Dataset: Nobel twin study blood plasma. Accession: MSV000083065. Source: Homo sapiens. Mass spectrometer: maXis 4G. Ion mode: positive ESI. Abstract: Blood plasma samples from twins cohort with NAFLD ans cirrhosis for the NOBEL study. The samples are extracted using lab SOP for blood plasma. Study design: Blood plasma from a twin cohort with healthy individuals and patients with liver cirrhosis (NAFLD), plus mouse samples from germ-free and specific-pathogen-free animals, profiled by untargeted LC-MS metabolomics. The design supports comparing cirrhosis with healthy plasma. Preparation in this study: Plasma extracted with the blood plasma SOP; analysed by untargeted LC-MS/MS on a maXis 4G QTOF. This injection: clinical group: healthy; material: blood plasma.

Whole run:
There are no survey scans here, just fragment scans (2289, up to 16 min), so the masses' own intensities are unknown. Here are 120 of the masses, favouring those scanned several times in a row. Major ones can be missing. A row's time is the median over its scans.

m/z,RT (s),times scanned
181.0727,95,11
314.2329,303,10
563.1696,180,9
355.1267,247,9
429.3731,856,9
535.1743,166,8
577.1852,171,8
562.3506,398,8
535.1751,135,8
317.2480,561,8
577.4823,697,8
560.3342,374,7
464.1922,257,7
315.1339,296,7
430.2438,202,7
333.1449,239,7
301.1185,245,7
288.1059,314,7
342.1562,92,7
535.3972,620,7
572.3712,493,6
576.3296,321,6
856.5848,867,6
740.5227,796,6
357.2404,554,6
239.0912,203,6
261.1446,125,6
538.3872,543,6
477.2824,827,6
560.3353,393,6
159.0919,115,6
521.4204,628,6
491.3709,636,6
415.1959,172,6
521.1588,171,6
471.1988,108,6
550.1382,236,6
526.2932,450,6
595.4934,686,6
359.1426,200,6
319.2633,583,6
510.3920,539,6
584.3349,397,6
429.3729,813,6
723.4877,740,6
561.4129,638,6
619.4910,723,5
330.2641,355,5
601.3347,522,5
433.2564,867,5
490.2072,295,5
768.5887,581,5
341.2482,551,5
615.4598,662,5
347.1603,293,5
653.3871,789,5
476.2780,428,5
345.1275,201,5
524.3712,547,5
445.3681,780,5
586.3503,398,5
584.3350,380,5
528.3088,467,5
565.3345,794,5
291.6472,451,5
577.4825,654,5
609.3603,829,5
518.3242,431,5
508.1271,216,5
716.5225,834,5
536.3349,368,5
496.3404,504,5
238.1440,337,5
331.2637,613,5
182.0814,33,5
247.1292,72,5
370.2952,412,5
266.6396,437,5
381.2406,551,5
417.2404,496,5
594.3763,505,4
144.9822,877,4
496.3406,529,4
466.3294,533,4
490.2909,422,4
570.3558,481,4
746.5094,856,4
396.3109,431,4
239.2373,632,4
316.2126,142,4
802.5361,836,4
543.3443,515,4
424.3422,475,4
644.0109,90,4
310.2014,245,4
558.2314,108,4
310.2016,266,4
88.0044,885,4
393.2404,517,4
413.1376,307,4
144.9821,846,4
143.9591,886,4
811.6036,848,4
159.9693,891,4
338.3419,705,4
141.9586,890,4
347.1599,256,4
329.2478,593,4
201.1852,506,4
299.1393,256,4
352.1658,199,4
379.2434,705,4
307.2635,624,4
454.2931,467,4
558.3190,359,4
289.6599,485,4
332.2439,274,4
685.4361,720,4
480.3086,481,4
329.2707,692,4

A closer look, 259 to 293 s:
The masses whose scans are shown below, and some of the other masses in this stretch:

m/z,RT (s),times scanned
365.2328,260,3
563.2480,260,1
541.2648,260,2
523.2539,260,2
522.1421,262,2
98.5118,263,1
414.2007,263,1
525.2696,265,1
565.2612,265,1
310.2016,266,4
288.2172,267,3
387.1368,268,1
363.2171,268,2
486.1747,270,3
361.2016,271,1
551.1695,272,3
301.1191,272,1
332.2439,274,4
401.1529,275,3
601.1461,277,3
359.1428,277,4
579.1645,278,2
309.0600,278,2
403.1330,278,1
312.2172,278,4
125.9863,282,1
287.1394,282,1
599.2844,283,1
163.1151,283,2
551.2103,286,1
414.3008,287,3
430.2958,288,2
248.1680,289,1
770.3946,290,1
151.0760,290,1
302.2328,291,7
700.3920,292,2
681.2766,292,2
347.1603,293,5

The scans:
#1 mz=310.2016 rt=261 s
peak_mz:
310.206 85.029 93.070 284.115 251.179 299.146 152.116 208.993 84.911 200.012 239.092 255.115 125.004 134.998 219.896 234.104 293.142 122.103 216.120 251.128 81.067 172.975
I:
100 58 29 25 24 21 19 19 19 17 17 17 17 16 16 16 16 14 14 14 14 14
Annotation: Mass differences fit C3H9N to 251.128. Small ions: 93.070 C7H9+.

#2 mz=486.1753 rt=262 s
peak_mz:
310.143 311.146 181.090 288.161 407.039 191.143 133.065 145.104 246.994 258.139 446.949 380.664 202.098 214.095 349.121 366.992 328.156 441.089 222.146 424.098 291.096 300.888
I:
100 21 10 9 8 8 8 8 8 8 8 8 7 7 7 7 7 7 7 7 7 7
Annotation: Ion formula probably C23H29NNaO9+. This ion alone may not settle the call.
Peaks:
m/z 133.065 C9H9O+
m/z 191.143 C13H19O+
m/z 222.146 C11H21NNaO2+
m/z 310.143 C19H20NO3+

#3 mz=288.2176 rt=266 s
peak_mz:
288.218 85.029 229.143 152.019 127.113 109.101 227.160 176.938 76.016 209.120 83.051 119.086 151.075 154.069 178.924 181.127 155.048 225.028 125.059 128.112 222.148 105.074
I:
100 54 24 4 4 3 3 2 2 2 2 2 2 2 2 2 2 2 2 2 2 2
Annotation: The ion is C15H30NO4+.
Peaks:
m/z 85.029 C4H5O2+
m/z 109.101 C8H13+
m/z 119.086 C9H11+
m/z 151.075 C9H11O2+
m/z 229.143 C12H21O4+ loss of C3H9N
m/z 288.218 C15H30NO4+ (precursor)

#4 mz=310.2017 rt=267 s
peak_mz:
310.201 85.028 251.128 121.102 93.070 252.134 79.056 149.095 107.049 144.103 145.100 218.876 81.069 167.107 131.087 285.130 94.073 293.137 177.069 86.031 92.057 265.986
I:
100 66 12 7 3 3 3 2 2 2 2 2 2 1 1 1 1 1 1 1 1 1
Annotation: Fragments are those of a acylcarnitine. Mass fits CAR 10:3, C17H27NO4, as [M+H]+. Double-bond position and branching are not determined.
Peaks:
m/z 85.028 C4H5O2+
m/z 93.070 C7H9+
m/z 121.102 C9H13+
m/z 251.128 C14H19O4+ loss of C3H9N
m/z 310.201 C17H28NO4+ (precursor)

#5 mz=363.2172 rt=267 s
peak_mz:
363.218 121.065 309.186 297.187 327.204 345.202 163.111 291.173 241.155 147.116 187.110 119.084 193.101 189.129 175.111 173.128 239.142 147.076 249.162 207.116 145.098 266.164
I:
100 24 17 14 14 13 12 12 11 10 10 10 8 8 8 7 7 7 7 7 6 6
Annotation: Likely formula C21H30O5 ([M+H]+, ion C21H31O5+).

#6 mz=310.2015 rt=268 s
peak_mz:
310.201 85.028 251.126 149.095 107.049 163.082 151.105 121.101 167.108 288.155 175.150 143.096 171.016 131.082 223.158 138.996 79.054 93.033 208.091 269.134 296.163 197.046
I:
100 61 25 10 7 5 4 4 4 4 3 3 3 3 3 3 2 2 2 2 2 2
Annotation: The ion is C17H28NO4+.
Peaks:
m/z 79.054 C6H7+
m/z 85.028 C4H5O2+
m/z 107.049 C7H7O+
m/z 121.101 C9H13+
m/z 167.108 C10H15O2+
m/z 310.201 C17H28NO4+ (precursor)

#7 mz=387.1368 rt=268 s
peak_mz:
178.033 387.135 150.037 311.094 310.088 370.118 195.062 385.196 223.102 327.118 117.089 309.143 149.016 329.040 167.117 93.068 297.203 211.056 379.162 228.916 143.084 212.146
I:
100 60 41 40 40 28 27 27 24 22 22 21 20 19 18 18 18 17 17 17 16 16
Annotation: Ion formula probably C20H23N2O4S+.

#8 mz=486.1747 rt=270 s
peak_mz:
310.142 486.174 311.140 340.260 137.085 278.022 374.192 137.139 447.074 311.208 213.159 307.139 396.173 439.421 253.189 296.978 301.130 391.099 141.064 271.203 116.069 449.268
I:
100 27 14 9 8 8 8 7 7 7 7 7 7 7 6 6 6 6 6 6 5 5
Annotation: Ion formula probably C23H29NNaO9+. This ion alone may not settle the call.
Peaks:
m/z 307.139 C13H23O8+
m/z 310.142 C17H21NNaO3+
m/z 391.099 C17H20NaO9+ loss of C6H9N
m/z 486.174 C23H29NNaO9+ (precursor)

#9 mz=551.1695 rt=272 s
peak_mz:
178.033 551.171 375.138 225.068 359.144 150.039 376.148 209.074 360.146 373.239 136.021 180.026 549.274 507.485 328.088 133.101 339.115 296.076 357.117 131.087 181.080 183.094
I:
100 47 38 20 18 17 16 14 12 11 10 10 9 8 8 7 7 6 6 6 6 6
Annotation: Mass differences fit C6H8O6 to 375.138. Small ions: 133.101 C10H13+.

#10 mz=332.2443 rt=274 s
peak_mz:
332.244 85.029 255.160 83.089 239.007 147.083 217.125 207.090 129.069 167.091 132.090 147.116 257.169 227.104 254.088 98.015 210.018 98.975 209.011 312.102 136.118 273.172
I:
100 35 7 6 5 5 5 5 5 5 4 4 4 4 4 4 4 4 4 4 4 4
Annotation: The ion is C17H34NO5+. This scan alone may not settle the call.

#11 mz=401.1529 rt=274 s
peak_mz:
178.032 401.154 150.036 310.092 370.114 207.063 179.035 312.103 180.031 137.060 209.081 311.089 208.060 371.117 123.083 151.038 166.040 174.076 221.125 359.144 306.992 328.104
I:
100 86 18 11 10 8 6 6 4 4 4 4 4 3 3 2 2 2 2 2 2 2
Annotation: [M+H]+ of C21H24N2O4S, probably N-Desmethyl Diltiazem, CNCCN1C(=O)C(OC(C)=O)C(c2ccc(OC)cc2)Sc2ccccc21.
Candidates for C21H24N2O4S [M+H]+, with the chance of each:
N-Desmethyl Diltiazem, CNCCN1C(=O)C(OC(C)=O)C(c2ccc(OC)cc2)Sc2ccccc21 0.72
not listed 0.28
Peaks:
m/z 137.060 C8H9O2+
m/z 178.032 C9H8NOS+
m/z 209.081 C11H13O4+
m/z 401.154 C21H25N2O4S+ (precursor)

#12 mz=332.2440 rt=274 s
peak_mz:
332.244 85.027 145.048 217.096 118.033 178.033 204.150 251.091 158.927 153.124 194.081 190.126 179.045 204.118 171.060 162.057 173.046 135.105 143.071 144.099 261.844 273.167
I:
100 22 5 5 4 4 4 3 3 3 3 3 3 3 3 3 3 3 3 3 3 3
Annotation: The ion is C17H34NO5+. This scan alone may not settle the call.

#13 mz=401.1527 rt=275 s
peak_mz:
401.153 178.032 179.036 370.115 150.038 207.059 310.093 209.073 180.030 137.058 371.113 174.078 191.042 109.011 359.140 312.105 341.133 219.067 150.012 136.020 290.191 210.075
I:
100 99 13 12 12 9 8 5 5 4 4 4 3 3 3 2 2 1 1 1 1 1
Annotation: [M+H]+ of C21H24N2O4S, probably N-Desmethyl Diltiazem, CNCCN1C(=O)C(OC(C)=O)C(c2ccc(OC)cc2)Sc2ccccc21. Likely class: Benzothiazepines.
Candidates for C21H24N2O4S [M+H]+, with the chance of each:
N-Desmethyl Diltiazem, CNCCN1C(=O)C(OC(C)=O)C(c2ccc(OC)cc2)Sc2ccccc21 0.74
not listed 0.26
Peaks:
m/z 150.038 C8H8NS+
m/z 178.032 C9H8NOS+
m/z 207.059 C10H11N2OS+
m/z 401.153 C21H25N2O4S+ (precursor)

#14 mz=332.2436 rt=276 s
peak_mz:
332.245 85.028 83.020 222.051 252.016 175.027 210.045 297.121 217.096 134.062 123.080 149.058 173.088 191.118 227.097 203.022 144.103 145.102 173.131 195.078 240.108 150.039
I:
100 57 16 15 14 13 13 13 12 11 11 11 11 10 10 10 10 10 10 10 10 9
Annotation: Fragments are those of a acylcarnitine. Mass fits CAR 10:0;O, C17H33NO5, as [M+H]+.
Peaks:
m/z 85.028 C4H5O2+
m/z 123.080 C8H11O+
m/z 145.102 C11H13+
m/z 150.039 C4H8NO5+
m/z 332.245 C17H34NO5+ (precursor)

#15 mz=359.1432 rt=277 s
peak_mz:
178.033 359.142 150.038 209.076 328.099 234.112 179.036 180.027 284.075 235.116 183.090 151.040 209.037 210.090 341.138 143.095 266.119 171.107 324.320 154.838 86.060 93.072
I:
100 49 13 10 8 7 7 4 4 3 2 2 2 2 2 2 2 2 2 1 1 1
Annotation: Likely formula C19H22N2O3S ([M+H]+, ion C19H23N2O3S+).
Candidates for C19H22N2O3S [M+H]+, with the chance of each:
CNCCN1C(=O)C(O)C(c2ccc(OC)cc2)Sc2ccccc21 0.36
Deacetyl-O-demethyldiltiazem, CN(C)CCN1C(=O)C(O)C(c2ccc(O)cc2)Sc2ccccc21 0.24
not listed 0.40
Peaks:
m/z 178.033 C9H8NOS+
m/z 234.112 C13H16NO3+
m/z 328.099 C18H18NO3S+ loss of CH5N
m/z 359.142 C19H23N2O3S+ (precursor)

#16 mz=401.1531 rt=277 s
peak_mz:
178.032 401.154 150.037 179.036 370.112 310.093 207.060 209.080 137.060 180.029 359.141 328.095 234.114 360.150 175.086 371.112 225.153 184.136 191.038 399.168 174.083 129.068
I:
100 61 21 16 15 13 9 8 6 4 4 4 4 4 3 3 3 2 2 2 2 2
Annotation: [M+H]+ of C21H24N2O4S, probably N-Desmethyl Diltiazem, CNCCN1C(=O)C(OC(C)=O)C(c2ccc(OC)cc2)Sc2ccccc21.
Candidates for C21H24N2O4S [M+H]+, with the chance of each:
N-Desmethyl Diltiazem, CNCCN1C(=O)C(OC(C)=O)C(c2ccc(OC)cc2)Sc2ccccc21 0.72
not listed 0.28
Peaks:
m/z 137.060 C8H9O2+
m/z 150.037 C8H8NS+
m/z 178.032 C9H8NOS+
m/z 180.029 C8H6NO4+
m/z 209.080 C11H13O4+
m/z 359.141 C19H23N2O3S+ loss of C2H2O
m/z 370.112 C20H20NO4S+ loss of CH5N
m/z 401.154 C21H25N2O4S+ (precursor)

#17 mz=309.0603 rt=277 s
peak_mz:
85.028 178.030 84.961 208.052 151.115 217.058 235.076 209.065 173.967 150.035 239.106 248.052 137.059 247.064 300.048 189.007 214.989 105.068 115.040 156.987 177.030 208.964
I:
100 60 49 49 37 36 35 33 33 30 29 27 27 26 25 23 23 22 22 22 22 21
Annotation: Small ions: 85.028 C4H5O2+.

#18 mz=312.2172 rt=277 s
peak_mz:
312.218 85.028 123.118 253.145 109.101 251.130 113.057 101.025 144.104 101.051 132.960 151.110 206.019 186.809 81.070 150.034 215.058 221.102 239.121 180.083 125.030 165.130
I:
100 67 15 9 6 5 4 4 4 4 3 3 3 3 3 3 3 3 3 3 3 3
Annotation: The ion is C17H30NO4+.
Peaks:
m/z 81.070 C6H9+
m/z 85.028 C4H5O2+
m/z 109.101 C8H13+
m/z 123.118 C9H15+
m/z 312.218 C17H30NO4+ (precursor)

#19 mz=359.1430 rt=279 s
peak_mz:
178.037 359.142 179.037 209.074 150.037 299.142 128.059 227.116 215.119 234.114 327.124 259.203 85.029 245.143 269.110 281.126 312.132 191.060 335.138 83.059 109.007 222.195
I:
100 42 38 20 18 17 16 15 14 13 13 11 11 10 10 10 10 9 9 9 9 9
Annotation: Likely formula C19H22N2O3S ([M+H]+, ion C19H23N2O3S+). This scan alone may not settle the call.
Candidates for C19H22N2O3S [M+H]+, with the chance of each:
CNCCN1C(=O)C(O)C(c2ccc(OC)cc2)Sc2ccccc21 0.40
Deacetyl-O-demethyldiltiazem, CN(C)CCN1C(=O)C(O)C(c2ccc(O)cc2)Sc2ccccc21 0.20
not listed 0.40
Peaks:
m/z 85.029 C4H5O2+
m/z 150.037 C8H8NS+
m/z 178.037 C8H6N2O3+•
m/z 191.060 C13H7N2+
m/z 209.074 C10H13N2OS+
m/z 215.119 C13H15N2O+
m/z 234.114 C16H14N2+•
m/z 269.110 C16H17N2S+ loss of C3H6O3
m/z 359.142 C19H23N2O3S+ (precursor)

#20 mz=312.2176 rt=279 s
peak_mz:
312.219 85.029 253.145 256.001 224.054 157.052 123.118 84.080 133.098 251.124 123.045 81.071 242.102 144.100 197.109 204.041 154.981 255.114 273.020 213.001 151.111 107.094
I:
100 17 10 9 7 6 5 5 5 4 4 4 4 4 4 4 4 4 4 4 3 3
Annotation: Likely formula C17H29NO4 ([M+H]+, ion C17H30NO4+).

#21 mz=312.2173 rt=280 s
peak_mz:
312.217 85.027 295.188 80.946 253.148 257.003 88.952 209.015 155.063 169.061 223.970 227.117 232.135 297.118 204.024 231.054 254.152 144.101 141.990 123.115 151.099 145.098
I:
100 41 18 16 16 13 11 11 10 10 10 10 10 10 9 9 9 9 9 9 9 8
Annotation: Ion formula probably C17H30NO4+. Some main peaks are unassigned, so the spectrum may be mixed.

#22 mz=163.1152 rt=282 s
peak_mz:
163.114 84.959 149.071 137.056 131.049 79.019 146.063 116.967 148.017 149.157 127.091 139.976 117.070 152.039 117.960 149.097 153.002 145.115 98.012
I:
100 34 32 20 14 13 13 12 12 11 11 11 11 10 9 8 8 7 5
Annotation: Ion formula probably C8H19OS+. This scan alone may not settle the call. Some main peaks are unassigned, so the spectrum may be mixed.

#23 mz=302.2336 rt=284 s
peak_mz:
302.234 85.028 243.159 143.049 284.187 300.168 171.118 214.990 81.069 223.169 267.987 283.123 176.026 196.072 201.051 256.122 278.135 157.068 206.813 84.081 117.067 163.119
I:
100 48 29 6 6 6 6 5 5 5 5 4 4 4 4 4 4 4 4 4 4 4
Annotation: The ion is C16H32NO4+. This scan alone may not settle the call.
Peaks:
m/z 81.069 C6H9+
m/z 84.081 C5H10N+
m/z 85.028 C4H5O2+
m/z 223.169 C14H23O2+
m/z 243.159 C13H23O4+ loss of C3H9N
m/z 302.234 C16H32NO4+ (precursor)

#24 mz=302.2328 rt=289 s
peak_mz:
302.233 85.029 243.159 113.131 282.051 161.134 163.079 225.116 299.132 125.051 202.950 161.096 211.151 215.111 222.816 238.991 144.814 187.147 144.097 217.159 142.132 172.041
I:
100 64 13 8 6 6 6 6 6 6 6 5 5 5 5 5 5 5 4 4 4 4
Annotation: The ion is C16H32NO4+.
Peaks:
m/z 85.029 C4H5O2+
m/z 161.096 C11H13O+
m/z 217.159 C15H21O+
m/z 243.159 C13H23O4+ loss of C3H9N
m/z 302.233 C16H32NO4+ (precursor)

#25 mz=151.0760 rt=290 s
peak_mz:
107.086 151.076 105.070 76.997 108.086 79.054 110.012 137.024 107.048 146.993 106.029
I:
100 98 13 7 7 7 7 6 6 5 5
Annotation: Likely formula C9H10O2 ([M+H]+, ion C9H11O2+).
Candidates for C9H10O2 [M+H]+, with the chance of each:
3,4-Dimethylbenzoic acid, Cc1ccc(C(=O)O)cc1C 0.06
3,5-dimethylbenzoic acid, Cc1cc(C)cc(C(=O)O)c1 0.05
not listed 0.89
Peaks:
m/z 79.054 C6H7+ loss of C3H4O2
m/z 105.070 C8H9+ loss of CH2O2
m/z 107.048 C7H7O+ loss of C2H4O
m/z 107.086 C8H11+ loss of CO2
m/z 151.076 C9H11O2+ (precursor)

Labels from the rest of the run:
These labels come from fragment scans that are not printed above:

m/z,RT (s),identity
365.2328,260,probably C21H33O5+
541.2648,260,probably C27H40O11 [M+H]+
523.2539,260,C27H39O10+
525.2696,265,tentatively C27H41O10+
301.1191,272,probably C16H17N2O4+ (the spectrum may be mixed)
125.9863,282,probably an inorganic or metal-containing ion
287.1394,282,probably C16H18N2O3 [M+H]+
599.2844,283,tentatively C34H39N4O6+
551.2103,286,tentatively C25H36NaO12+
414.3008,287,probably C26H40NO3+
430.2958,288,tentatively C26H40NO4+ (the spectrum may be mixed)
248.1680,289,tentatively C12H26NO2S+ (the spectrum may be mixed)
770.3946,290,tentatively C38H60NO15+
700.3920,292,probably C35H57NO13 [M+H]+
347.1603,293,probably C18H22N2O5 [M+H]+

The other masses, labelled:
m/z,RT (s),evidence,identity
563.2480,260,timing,probably [M+Na]+ of the molecule that gives 541.2648 (C27H40O11)
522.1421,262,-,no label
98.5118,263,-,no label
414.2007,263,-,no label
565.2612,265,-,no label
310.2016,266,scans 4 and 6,"CAR 10:3, C17H27NO4 [M+H]+"
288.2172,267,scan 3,C15H30NO4+
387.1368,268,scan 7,tentatively C20H23N2O4S+
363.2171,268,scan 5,probably C21H30O5 [M+H]+
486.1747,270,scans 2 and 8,tentatively C23H29NNaO9+
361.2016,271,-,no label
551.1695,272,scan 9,no label
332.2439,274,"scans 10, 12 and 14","CAR 10:0;O, C17H33NO5 [M+H]+"
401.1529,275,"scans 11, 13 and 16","likely N-Desmethyl Diltiazem, C21H24N2O4S [M+H]+"
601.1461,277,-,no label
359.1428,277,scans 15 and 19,probably C19H22N2O3S [M+H]+
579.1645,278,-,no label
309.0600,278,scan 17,no label
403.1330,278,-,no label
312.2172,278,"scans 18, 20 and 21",probably C17H29NO4 [M+H]+
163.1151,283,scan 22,tentatively C8H19OS+ (the spectrum may be mixed)
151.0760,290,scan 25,probably C9H10O2 [M+H]+
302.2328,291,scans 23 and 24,probably C16H32NO4+
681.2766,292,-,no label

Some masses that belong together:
- At 260 s, 2 masses probably come from one molecule, C27H40O11: 541.2648 [M+H]+ and 563.2480 [M+Na]+.